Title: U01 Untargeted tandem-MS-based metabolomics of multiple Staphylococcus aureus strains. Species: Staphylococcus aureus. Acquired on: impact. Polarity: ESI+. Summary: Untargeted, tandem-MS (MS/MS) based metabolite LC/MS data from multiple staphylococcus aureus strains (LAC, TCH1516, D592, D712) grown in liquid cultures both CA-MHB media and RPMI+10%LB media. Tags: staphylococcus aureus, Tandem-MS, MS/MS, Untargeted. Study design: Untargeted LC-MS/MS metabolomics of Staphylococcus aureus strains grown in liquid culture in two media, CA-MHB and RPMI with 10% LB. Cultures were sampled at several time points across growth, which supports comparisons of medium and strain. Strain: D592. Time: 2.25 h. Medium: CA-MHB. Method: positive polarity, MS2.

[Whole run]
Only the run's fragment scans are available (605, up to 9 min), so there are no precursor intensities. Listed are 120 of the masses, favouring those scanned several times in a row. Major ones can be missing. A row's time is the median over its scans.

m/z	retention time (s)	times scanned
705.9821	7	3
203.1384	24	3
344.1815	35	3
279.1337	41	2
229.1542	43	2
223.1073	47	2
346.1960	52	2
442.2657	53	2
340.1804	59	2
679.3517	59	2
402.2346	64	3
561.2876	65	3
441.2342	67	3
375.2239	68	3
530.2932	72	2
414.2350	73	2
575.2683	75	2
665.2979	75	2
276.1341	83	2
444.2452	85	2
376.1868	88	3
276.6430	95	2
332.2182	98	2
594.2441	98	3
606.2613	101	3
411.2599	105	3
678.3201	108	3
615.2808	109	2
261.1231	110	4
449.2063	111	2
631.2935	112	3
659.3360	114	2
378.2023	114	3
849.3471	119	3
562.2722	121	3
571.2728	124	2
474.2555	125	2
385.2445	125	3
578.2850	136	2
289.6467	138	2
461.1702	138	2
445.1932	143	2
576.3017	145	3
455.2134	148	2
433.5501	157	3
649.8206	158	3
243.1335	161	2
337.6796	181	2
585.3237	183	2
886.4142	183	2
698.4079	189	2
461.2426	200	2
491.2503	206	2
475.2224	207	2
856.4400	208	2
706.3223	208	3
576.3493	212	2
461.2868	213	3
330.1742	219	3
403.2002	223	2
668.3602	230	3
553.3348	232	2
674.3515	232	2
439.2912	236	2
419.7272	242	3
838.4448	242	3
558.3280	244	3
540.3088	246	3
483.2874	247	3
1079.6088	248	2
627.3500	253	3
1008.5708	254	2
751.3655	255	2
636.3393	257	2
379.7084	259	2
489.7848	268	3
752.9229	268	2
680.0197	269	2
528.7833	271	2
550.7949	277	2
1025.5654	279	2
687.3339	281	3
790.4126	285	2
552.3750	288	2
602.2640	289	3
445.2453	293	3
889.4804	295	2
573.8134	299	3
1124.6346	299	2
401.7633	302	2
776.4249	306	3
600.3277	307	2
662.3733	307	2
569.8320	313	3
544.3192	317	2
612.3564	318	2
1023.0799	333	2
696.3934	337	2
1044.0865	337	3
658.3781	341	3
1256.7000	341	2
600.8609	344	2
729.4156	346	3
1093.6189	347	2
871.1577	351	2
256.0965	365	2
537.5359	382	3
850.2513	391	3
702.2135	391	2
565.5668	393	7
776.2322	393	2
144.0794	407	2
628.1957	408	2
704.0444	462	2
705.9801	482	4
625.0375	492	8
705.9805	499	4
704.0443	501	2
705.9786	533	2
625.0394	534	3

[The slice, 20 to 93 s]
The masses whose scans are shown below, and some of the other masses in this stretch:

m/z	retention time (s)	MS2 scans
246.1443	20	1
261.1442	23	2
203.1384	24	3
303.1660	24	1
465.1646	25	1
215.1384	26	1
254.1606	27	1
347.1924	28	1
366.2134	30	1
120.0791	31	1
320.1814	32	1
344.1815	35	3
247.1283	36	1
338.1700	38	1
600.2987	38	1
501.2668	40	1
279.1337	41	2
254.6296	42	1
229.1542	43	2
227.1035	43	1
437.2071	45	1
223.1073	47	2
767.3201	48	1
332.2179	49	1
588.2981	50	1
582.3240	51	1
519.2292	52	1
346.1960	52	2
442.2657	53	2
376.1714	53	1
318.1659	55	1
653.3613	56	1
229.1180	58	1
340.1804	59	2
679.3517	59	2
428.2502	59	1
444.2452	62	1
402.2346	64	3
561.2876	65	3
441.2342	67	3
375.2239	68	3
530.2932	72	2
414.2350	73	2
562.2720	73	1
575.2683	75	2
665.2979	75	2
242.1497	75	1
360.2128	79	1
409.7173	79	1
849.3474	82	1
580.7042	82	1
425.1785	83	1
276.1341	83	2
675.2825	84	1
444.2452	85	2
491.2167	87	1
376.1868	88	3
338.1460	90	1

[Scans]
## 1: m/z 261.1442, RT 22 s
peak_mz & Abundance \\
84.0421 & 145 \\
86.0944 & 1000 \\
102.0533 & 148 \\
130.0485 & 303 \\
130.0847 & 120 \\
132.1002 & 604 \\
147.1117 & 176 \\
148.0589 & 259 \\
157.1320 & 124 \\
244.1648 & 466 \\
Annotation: Ion formula C11H21N2O5+; adduct and structure open. Confidence 1.00.
Peak assignments:
  157.1320 = C8H17N2O+
  148.0589 = C5H10NO4+
  147.1117 = C6H15N2O2+
  132.1002 = C6H14NO2+
  130.0847 = C6H12NO2+
  130.0485 = C5H8NO3+
  102.0533 = C4H8NO2+

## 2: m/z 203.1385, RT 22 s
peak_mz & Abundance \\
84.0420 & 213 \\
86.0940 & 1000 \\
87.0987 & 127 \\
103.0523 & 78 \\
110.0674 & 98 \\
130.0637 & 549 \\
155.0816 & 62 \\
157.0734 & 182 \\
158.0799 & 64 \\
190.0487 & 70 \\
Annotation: Ion formula C9H19N2O3+; adduct and structure open. A better scan would help confirm this. Much of the strong signal is not assigned to this ion.

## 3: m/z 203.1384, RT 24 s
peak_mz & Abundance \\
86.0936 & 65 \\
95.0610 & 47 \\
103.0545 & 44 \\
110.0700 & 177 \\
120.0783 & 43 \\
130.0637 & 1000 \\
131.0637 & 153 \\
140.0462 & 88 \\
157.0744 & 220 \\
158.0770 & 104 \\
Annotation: Best ion formula, uncertain: C9H19N2O3+. A better scan would help confirm this.

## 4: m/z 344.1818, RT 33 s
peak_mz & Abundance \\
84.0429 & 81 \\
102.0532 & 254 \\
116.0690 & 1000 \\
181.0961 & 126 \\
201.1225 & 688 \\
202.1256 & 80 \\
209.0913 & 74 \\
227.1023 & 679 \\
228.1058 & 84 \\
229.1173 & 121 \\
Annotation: Tentatively Glu-Val-Pro, CC(C)C(NC(=O)C(N)CCC(=O)O)C(=O)N1CCCC1C(=O)O or a related isomer (C15H25N3O6, [M+H]+). Confidence 0.56.
Peak assignments:
  229.1173 = C10H17N2O4+
  227.1023 = C10H15N2O4+
  209.0913 = C10H13N2O3+
  201.1225 = C9H17N2O3+
  181.0961 = C9H13N2O2+
  116.0690 = C5H10NO2+
  102.0532 = C4H8NO2+
  84.0429 = C4H6NO+

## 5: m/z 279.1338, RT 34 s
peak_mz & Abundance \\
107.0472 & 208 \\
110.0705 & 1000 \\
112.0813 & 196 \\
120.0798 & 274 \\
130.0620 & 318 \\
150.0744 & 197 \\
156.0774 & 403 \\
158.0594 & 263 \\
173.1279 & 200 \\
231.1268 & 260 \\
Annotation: No formula scored well. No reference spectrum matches.

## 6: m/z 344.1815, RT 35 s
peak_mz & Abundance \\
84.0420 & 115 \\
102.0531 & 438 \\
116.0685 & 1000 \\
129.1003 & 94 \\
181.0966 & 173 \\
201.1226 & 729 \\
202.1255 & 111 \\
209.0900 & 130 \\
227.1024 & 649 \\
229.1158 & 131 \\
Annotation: Ion formula C15H26N3O6+; adduct and structure open. Confidence 1.00. Class: Carboxylic acids and derivatives.
Peak assignments:
  229.1158 = C10H17N2O4+
  227.1024 = C10H15N2O4+
  209.0900 = C10H13N2O3+
  201.1226 = C9H17N2O3+
  181.0966 = C9H13N2O2+
  129.1003 = C6H13N2O+
  102.0531 = C4H8NO2+

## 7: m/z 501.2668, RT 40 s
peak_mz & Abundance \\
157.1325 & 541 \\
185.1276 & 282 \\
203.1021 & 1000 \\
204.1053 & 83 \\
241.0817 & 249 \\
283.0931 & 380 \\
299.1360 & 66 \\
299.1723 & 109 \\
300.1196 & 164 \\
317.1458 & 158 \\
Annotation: C21H37N6O8+; most likely C21H36N6O8 as [M+H]+. No structure assigned. Confidence 0.99. Class: Polypeptides.
Peak assignments:
  317.1458 = C12H21N4O6+
  283.0931 = C12H15N2O6+
  185.1276 = C9H17N2O2+
  157.1325 = C8H17N2O+
Possible structures for C21H36N6O8 [M+H]+ (probability):
  CC(C)CC(NC(=O)C(C)N)C(=O)NC(CC(N)=O)C(=O)N1CCCC1C(=O)NC(CO)C(=O)O (in silico) (7%)
  CCC(C)C(NC(=O)C(C)N)C(=O)NC(CC(N)=O)C(=O)N1CCCC1C(=O)NC(CO)C(=O)O (in silico) (4%)
  something else (89%)

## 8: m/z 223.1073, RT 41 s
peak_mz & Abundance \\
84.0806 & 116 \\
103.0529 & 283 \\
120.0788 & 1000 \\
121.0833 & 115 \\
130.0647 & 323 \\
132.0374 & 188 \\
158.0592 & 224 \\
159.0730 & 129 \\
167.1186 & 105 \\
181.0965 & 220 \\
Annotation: C11H15N2O3+; most likely C11H14N2O3 as [M+H]+. No structure assigned. Confidence 0.82. Class: Carboxylic acids and derivatives.
Peak assignments:
  181.0965 = C9H13N2O2+ loss of C2H2O
  158.0592 = C10H8NO+
  130.0647 = C9H8N+ loss of C2H7NO3
  120.0788 = C8H10N+
  103.0529 = C8H7+
  84.0806 = C5H10N+

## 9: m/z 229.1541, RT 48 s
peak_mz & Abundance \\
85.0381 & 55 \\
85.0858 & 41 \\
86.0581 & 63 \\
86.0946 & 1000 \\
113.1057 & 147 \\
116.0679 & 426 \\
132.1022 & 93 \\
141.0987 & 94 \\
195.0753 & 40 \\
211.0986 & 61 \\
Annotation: C11H21N2O3+; most likely C11H20N2O3 as [M+H]+. No structure assigned. Confidence 0.88. Class: Carboxylic acids and derivatives.
Peak assignments:
  132.1022 = C6H14NO2+ loss of C5H7NO
  113.1057 = C6H13N2+
  86.0946 = C5H12N+
  85.0381 = C3H5N2O+
Possible structures for C11H20N2O3 [M+H]+ (probability):
  H-Ile-Pro-OH, CCC(C)C(N)C(=O)N1CCCC1C(=O)O (14%)
  Leucylproline, CC(C)CC(N)C(=O)N1CCCC1C(=O)O (13%)
  something else (73%)

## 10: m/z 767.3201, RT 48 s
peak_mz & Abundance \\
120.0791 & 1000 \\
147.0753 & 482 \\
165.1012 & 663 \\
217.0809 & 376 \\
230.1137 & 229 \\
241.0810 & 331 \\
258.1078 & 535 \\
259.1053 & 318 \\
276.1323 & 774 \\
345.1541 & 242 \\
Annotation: C32H47N8O14+; most likely C32H46N8O14 as [M+H]+. No structure assigned. Confidence 0.94. Class: Polypeptides.
Peak assignments:
  276.1323 = C14H18N3O3+
  165.1012 = C9H13N2O+
  147.0753 = C5H11N2O3+
  120.0791 = C8H10N+
Possible structures for C32H46N8O14 [M+H]+ (probability):
  NC(=O)CCC(NC(=O)C(CCC(=O)O)NC(=O)C(CCC(=O)O)NC(=O)C(CO)NC(=O)C(CCC(N)=O)NC(=O)C(N)Cc1ccccc1)C(=O)O (48%)
  something else (52%)

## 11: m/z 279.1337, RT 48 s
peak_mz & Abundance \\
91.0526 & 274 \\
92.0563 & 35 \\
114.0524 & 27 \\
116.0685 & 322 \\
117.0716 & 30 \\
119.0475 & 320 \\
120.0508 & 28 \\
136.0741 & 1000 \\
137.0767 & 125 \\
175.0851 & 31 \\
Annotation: [M+H]+ of C14H18N2O4: tyrosyl-proline, NC(Cc1ccc(O)cc1)C(=O)N1CCCC1C(=O)O, or an isomer much like it. Confidence 0.95. Class: Carboxylic acids and derivatives.
Peak assignments:
  136.0741 = C8H10NO+
  119.0475 = C8H7O+
  91.0526 = C7H7+

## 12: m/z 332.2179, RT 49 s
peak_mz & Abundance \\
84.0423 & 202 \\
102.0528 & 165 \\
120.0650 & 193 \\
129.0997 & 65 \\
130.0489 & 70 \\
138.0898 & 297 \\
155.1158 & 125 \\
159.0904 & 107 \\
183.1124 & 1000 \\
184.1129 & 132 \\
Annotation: C15H30N3O5+; most likely C15H29N3O5 as [M+H]+. No structure assigned. Confidence 0.96. Class: Polypeptides.
Peak assignments:
  183.1124 = C9H15N2O2+
  159.0904 = C10H11N2+
  155.1158 = C8H15N2O+
  138.0898 = C8H12NO+
  130.0489 = C5H8NO3+
  120.0650 = C4H10NO3+

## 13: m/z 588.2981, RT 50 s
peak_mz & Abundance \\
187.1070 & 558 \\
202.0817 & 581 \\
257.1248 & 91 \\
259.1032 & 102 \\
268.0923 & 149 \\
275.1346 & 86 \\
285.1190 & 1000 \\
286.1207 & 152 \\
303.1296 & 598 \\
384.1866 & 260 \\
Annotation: C24H42N7O10+; most likely C24H41N7O10 as [M+H]+. No structure assigned. Confidence 0.96. Class: Carboxylic acids and derivatives.
Peak assignments:
  275.1346 = C10H19N4O5+
  187.1070 = C8H15N2O3+

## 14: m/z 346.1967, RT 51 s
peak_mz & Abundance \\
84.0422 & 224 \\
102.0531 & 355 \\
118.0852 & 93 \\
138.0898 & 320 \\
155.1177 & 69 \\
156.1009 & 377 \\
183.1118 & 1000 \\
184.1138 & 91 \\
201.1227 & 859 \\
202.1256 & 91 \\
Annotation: C15H28N3O6+; most likely C15H27N3O6 as [M+H]+. No structure assigned. Confidence 0.85.
Peak assignments:
  201.1227 = C9H17N2O3+
  183.1118 = C9H15N2O2+
  156.1009 = C8H14NO2+
  155.1177 = C8H15N2O+
  138.0898 = C8H12NO+
  118.0852 = C5H12NO2+
  102.0531 = C4H8NO2+
Possible structures for C15H27N3O6 [M+H]+ (probability):
  Glu-Val-Val, CC(C)C(NC(=O)C(NC(=O)C(N)CCC(=O)O)C(C)C)C(=O)O (47%)
  something else (53%)

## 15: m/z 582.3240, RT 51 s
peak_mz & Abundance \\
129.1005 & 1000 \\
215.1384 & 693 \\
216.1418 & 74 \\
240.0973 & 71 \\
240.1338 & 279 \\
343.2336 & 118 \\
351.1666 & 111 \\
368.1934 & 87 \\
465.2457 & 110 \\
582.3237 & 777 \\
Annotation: C26H44N7O8+; most likely C26H43N7O8 as [M+H]+. No structure assigned. Confidence 0.97. Class: Polypeptides.
Peak assignments:
  582.3237 = C26H44N7O8+ precursor
  368.1934 = C16H26N5O5+
  351.1666 = C16H23N4O5+
  240.1338 = C11H18N3O3+
  215.1384 = C10H19N2O3+

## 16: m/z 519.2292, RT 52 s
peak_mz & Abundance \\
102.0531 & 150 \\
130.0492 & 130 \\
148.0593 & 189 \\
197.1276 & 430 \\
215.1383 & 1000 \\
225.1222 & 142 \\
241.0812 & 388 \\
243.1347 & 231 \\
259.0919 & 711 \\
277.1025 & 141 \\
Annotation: C21H35N4O11+; most likely C21H34N4O11 as [M+H]+. No structure assigned. Confidence 0.99. Class: Polypeptides.
Peak assignments:
  277.1025 = C10H17N2O7+
  259.0919 = C10H15N2O6+
  241.0812 = C10H13N2O5+
  225.1222 = C11H17N2O3+
  215.1383 = C10H19N2O3+
  197.1276 = C10H17N2O2+
  148.0593 = C5H10NO4+
  130.0492 = C5H8NO3+
Possible structures for C21H34N4O11 [M+H]+ (probability):
  CC(C)CC(NC(=O)C(N)CCC(=O)O)C(=O)NC(CCC(=O)O)C(=O)NC(CCC(=O)O)C(=O)O (in silico) (15%)
  something else (85%)

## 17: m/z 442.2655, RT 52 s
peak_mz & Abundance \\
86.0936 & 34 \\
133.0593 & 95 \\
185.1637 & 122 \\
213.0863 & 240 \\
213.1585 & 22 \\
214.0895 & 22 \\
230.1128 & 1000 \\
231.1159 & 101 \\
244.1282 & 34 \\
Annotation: C20H36N5O6+; most likely C20H35N5O6 as [M+H]+. No structure assigned. Confidence 1.00.
Peak assignments:
  230.1128 = C9H16N3O4+
  213.0863 = C9H13N2O4+
  185.1637 = C10H21N2O+
  133.0593 = C4H9N2O3+
Possible structures for C20H35N5O6 [M+H]+ (probability):
  CCC(C)C(N)C(=O)NC(C(=O)N1CCCC1C(=O)NC(CC(N)=O)C(=O)O)C(C)C (in silico) (10%)
  CC(C)CC(N)C(=O)NC(C(=O)N1CCCC1C(=O)NC(CC(N)=O)C(=O)O)C(C)C (in silico) (7%)
  something else (83%)

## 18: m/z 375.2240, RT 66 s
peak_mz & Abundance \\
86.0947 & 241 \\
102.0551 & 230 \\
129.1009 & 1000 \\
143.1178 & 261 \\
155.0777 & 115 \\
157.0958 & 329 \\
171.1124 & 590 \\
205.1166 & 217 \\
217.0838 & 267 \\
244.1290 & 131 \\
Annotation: C16H31N4O6+; most likely C16H30N4O6 as [M+H]+. No structure assigned. Confidence 0.78.
Peak assignments:
  244.1290 = C10H18N3O4+
  217.0838 = C13H13O3+
  205.1166 = C8H17N2O4+
  171.1124 = C8H15N2O2+
  157.0958 = C7H13N2O2+
  143.1178 = C7H15N2O+
  129.1009 = C6H13N2O+
  102.0551 = C4H8NO2+
  86.0947 = C5H12N+

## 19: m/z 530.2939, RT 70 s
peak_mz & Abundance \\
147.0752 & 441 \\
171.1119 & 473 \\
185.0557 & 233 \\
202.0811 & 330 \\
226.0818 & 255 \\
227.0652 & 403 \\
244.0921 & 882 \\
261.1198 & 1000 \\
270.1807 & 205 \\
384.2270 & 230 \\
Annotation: Tentatively CCC(C)C(N)C(=O)NCC(=O)NC(C(=O)NC(CC(N)=O)C(=O)NC(CCC(N)=O)C(=O)O)C(C)C or a related isomer (C22H39N7O8, [M+H]+). Confidence 0.51. Class: Polypeptides.
Peak assignments:
  270.1807 = C13H24N3O3+
  171.1119 = C8H15N2O2+
  147.0752 = C5H11N2O3+
Possible structures for C22H39N7O8 [M+H]+ (probability):
  CCC(C)C(N)C(=O)NCC(=O)NC(C(=O)NC(CC(N)=O)C(=O)NC(CCC(N)=O)C(=O)O)C(C)C (14%)
  CC(C)CC(N)C(=O)NCC(=O)NC(C(=O)NC(CC(N)=O)C(=O)NC(CCC(N)=O)C(=O)O)C(C)C (in silico) (3%)
  something else (83%)

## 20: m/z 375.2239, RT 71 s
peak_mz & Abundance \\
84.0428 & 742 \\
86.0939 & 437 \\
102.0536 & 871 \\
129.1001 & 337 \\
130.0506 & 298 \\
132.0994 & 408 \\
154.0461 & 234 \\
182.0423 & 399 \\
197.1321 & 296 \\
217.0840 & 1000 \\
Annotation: C16H31N4O6+; most likely C16H30N4O6 as [M+H]+. No structure assigned. Confidence 0.75.
Peak assignments:
  217.0840 = C13H13O3+
  130.0506 = C5H8NO3+
  102.0536 = C4H8NO2+

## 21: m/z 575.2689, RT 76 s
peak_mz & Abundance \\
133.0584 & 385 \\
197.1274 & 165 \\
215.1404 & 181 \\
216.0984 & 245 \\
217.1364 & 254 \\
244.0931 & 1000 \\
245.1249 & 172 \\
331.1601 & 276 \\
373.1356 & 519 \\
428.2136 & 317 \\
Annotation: Best ion formula, uncertain: C23H39N6O11+. Confidence 0.67.
Peak assignments:
  373.1356 = C14H21N4O8+
  197.1274 = C10H17N2O2+

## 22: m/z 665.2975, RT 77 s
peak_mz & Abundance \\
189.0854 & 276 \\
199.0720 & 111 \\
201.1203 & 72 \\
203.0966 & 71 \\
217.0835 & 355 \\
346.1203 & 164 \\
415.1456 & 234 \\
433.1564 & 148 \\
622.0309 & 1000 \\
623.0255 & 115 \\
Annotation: C26H45N6O14+; most likely C26H44N6O14 as [M+H]+. No structure assigned. Confidence 0.77.
Peak assignments:
  189.0854 = C7H13N2O4+

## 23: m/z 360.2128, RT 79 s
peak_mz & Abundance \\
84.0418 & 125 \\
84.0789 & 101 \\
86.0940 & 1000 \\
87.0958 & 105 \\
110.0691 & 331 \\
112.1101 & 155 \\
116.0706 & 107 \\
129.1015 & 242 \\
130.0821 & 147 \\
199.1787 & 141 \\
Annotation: Best ion formula, uncertain: C16H30N3O6+. A better scan would help confirm this.

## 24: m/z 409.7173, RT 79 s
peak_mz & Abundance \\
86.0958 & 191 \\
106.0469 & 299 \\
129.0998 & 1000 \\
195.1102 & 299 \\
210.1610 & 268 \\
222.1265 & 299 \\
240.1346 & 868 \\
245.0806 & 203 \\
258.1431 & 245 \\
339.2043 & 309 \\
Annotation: By mass alone: 86.0958 C5H12N+. No formula scored well. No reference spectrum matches.

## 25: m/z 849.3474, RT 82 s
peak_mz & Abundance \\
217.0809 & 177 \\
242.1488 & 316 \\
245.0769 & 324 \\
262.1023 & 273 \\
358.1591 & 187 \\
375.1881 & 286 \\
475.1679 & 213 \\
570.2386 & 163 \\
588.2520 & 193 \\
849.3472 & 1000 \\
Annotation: Best ion formula, uncertain: C33H53N8O18+. Confidence 0.67.
Peak assignments:
  849.3472 = C33H53N8O18+ precursor
  242.1488 = C11H20N3O3+

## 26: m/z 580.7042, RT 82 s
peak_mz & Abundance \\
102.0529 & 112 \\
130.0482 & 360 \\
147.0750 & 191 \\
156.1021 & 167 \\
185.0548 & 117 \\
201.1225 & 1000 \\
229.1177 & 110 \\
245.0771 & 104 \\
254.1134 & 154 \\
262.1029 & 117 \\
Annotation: By mass alone: 156.1021 C8H14NO2+, 147.0750 C5H11N2O3+. No formula scored well. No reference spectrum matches.

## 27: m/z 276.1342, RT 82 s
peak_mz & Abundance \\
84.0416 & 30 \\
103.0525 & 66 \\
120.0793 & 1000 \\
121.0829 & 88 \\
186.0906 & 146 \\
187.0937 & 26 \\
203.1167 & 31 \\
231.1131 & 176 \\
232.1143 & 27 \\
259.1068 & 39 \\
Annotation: Tentatively Cyclo(S-Phe-S-Gln), NC(=O)CCC1NC(=O)C(Cc2ccccc2)NC1=O or a related isomer (C14H17N3O3, [M+H]+). Confidence 0.66. Class: Carboxylic acids and derivatives.
Peak assignments:
  231.1131 = C13H15N2O2+ loss of CH3NO
  186.0906 = C12H12NO+ loss of C2H6N2O2
  120.0793 = C8H10N+
  103.0525 = C8H7+

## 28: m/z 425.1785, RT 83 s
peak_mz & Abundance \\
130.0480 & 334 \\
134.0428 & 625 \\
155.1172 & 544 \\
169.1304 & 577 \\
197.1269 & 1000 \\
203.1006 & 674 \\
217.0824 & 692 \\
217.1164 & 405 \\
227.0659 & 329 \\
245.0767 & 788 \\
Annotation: No formula scored well. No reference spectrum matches.

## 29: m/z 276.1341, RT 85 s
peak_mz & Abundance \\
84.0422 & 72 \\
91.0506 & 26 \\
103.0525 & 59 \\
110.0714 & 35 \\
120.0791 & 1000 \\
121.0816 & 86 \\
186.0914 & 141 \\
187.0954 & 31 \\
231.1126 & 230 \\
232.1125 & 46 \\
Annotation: Tentatively Cyclo(S-Phe-S-Gln), NC(=O)CCC1NC(=O)C(Cc2ccccc2)NC1=O or a related isomer (C14H17N3O3, [M+H]+). Confidence 0.66. Class: Carboxylic acids and derivatives.
Peak assignments:
  231.1126 = C13H15N2O2+ loss of CH3NO
  186.0914 = C12H12NO+ loss of C2H6N2O2
  120.0791 = C8H10N+
  103.0525 = C8H7+

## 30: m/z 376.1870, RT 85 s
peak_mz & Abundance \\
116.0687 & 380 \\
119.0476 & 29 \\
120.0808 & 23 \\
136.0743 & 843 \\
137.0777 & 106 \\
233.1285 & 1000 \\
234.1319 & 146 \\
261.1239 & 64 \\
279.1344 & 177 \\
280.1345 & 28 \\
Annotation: Tentatively Pro-Tyr-Pro, O=C(NC(Cc1ccc(O)cc1)C(=O)N1CCCC1C(=O)O)C1CCCN1 or a related isomer (C19H25N3O5, [M+H]+). Confidence 0.64. Class: Polypeptides.
Peak assignments:
  279.1344 = C14H19N2O4+ loss of C5H7NO
  261.1239 = C14H17N2O3+
  233.1285 = C13H17N2O2+
  136.0743 = C8H10NO+
  116.0687 = C5H10NO2+

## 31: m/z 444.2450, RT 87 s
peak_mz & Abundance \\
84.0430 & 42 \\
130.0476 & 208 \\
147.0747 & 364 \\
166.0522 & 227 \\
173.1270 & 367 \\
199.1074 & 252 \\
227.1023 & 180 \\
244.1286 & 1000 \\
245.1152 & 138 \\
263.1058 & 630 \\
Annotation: C19H34N5O7+; most likely C19H33N5O7 as [M+H]+. No structure assigned. Confidence 0.94.
Peak assignments:
  244.1286 = C10H18N3O4+
  227.1023 = C10H15N2O4+
  199.1074 = C9H15N2O3+
  173.1270 = C8H17N2O2+
  147.0747 = C5H11N2O3+
  84.0430 = C4H6NO+

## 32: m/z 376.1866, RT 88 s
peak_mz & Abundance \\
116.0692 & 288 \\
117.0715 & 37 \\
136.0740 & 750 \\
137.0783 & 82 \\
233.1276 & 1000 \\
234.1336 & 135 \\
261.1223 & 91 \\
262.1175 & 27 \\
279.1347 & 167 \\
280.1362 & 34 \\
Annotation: Tentatively Pro-Tyr-Pro, O=C(NC(Cc1ccc(O)cc1)C(=O)N1CCCC1C(=O)O)C1CCCN1 or a related isomer (C19H25N3O5, [M+H]+). Confidence 0.64.
Peak assignments:
  261.1223 = C14H17N2O3+
  233.1276 = C13H17N2O2+
  136.0740 = C8H10NO+
  116.0692 = C5H10NO2+

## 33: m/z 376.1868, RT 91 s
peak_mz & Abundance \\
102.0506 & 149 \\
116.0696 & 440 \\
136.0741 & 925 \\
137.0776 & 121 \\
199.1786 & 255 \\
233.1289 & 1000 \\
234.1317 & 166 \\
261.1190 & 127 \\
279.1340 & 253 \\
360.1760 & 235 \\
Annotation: Tentatively Pro-Tyr-Pro, O=C(NC(Cc1ccc(O)cc1)C(=O)N1CCCC1C(=O)O)C1CCCN1 or a related isomer (C19H25N3O5, [M+H]+). A better scan would help confirm this. Confidence 0.69.
Peak assignments:
  279.1340 = C14H19N2O4+ loss of C5H7NO
  233.1289 = C13H17N2O2+
  136.0741 = C8H10NO+
  116.0696 = C5H10NO2+

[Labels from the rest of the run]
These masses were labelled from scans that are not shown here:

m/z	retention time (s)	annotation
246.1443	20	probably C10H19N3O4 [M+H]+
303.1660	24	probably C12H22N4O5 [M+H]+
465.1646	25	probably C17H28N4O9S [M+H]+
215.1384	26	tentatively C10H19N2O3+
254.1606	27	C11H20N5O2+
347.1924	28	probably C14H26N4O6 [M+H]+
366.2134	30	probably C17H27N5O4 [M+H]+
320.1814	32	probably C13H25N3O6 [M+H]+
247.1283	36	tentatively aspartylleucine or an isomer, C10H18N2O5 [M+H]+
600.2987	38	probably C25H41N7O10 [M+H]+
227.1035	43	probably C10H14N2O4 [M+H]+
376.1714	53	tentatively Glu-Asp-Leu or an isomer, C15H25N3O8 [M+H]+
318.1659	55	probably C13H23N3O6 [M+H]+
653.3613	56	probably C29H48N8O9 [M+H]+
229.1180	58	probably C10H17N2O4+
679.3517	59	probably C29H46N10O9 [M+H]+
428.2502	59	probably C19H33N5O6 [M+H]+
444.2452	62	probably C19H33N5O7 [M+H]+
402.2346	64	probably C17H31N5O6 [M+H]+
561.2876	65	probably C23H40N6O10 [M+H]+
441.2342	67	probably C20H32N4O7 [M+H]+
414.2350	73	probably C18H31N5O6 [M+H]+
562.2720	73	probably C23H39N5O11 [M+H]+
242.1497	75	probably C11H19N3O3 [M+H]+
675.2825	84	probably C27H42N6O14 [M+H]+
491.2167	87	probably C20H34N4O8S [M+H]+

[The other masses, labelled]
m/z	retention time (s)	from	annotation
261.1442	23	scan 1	C11H21N2O5+
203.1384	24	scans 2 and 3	probably C9H19N2O3+ (the spectrum may be mixed)
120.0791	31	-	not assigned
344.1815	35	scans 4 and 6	tentatively Glu-Val-Pro or an isomer, C15H25N3O6 [M+H]+
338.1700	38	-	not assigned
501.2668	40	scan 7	probably C21H36N6O8 [M+H]+
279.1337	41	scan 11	tyrosyl-proline or an isomer, C14H18N2O4 [M+H]+
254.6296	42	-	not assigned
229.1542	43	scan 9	probably C11H20N2O3 [M+H]+
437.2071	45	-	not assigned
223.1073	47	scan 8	probably C11H14N2O3 [M+H]+
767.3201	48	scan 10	probably C32H46N8O14 [M+H]+
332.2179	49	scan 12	probably C15H29N3O5 [M+H]+
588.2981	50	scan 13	probably C24H41N7O10 [M+H]+
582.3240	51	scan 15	probably C26H43N7O8 [M+H]+
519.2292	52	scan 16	probably C21H34N4O11 [M+H]+
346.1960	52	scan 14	probably C15H27N3O6 [M+H]+
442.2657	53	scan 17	probably C20H35N5O6 [M+H]+
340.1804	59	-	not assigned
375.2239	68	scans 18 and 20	probably C16H30N4O6 [M+H]+
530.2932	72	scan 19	tentatively CCC(C)C(N)C(=O)NCC(=O)NC(C(=O)NC(CC(N)=O)C(=O)NC(CCC(N)=O)C(=O)O)C(C)C or an isomer, C22H39N7O8 [M+H]+
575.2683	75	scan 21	tentatively C23H39N6O11+
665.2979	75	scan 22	probably C26H44N6O14 [M+H]+
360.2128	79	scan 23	tentatively C16H30N3O6+
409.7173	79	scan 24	not assigned
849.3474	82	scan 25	tentatively C33H53N8O18+
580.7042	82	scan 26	not assigned
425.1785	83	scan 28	not assigned
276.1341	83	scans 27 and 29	tentatively Cyclo(S-Phe-S-Gln) or an isomer, C14H17N3O3 [M+H]+
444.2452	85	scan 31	probably C19H33N5O7 [M+H]+
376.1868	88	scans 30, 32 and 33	tentatively Pro-Tyr-Pro or an isomer, C19H25N3O5 [M+H]+
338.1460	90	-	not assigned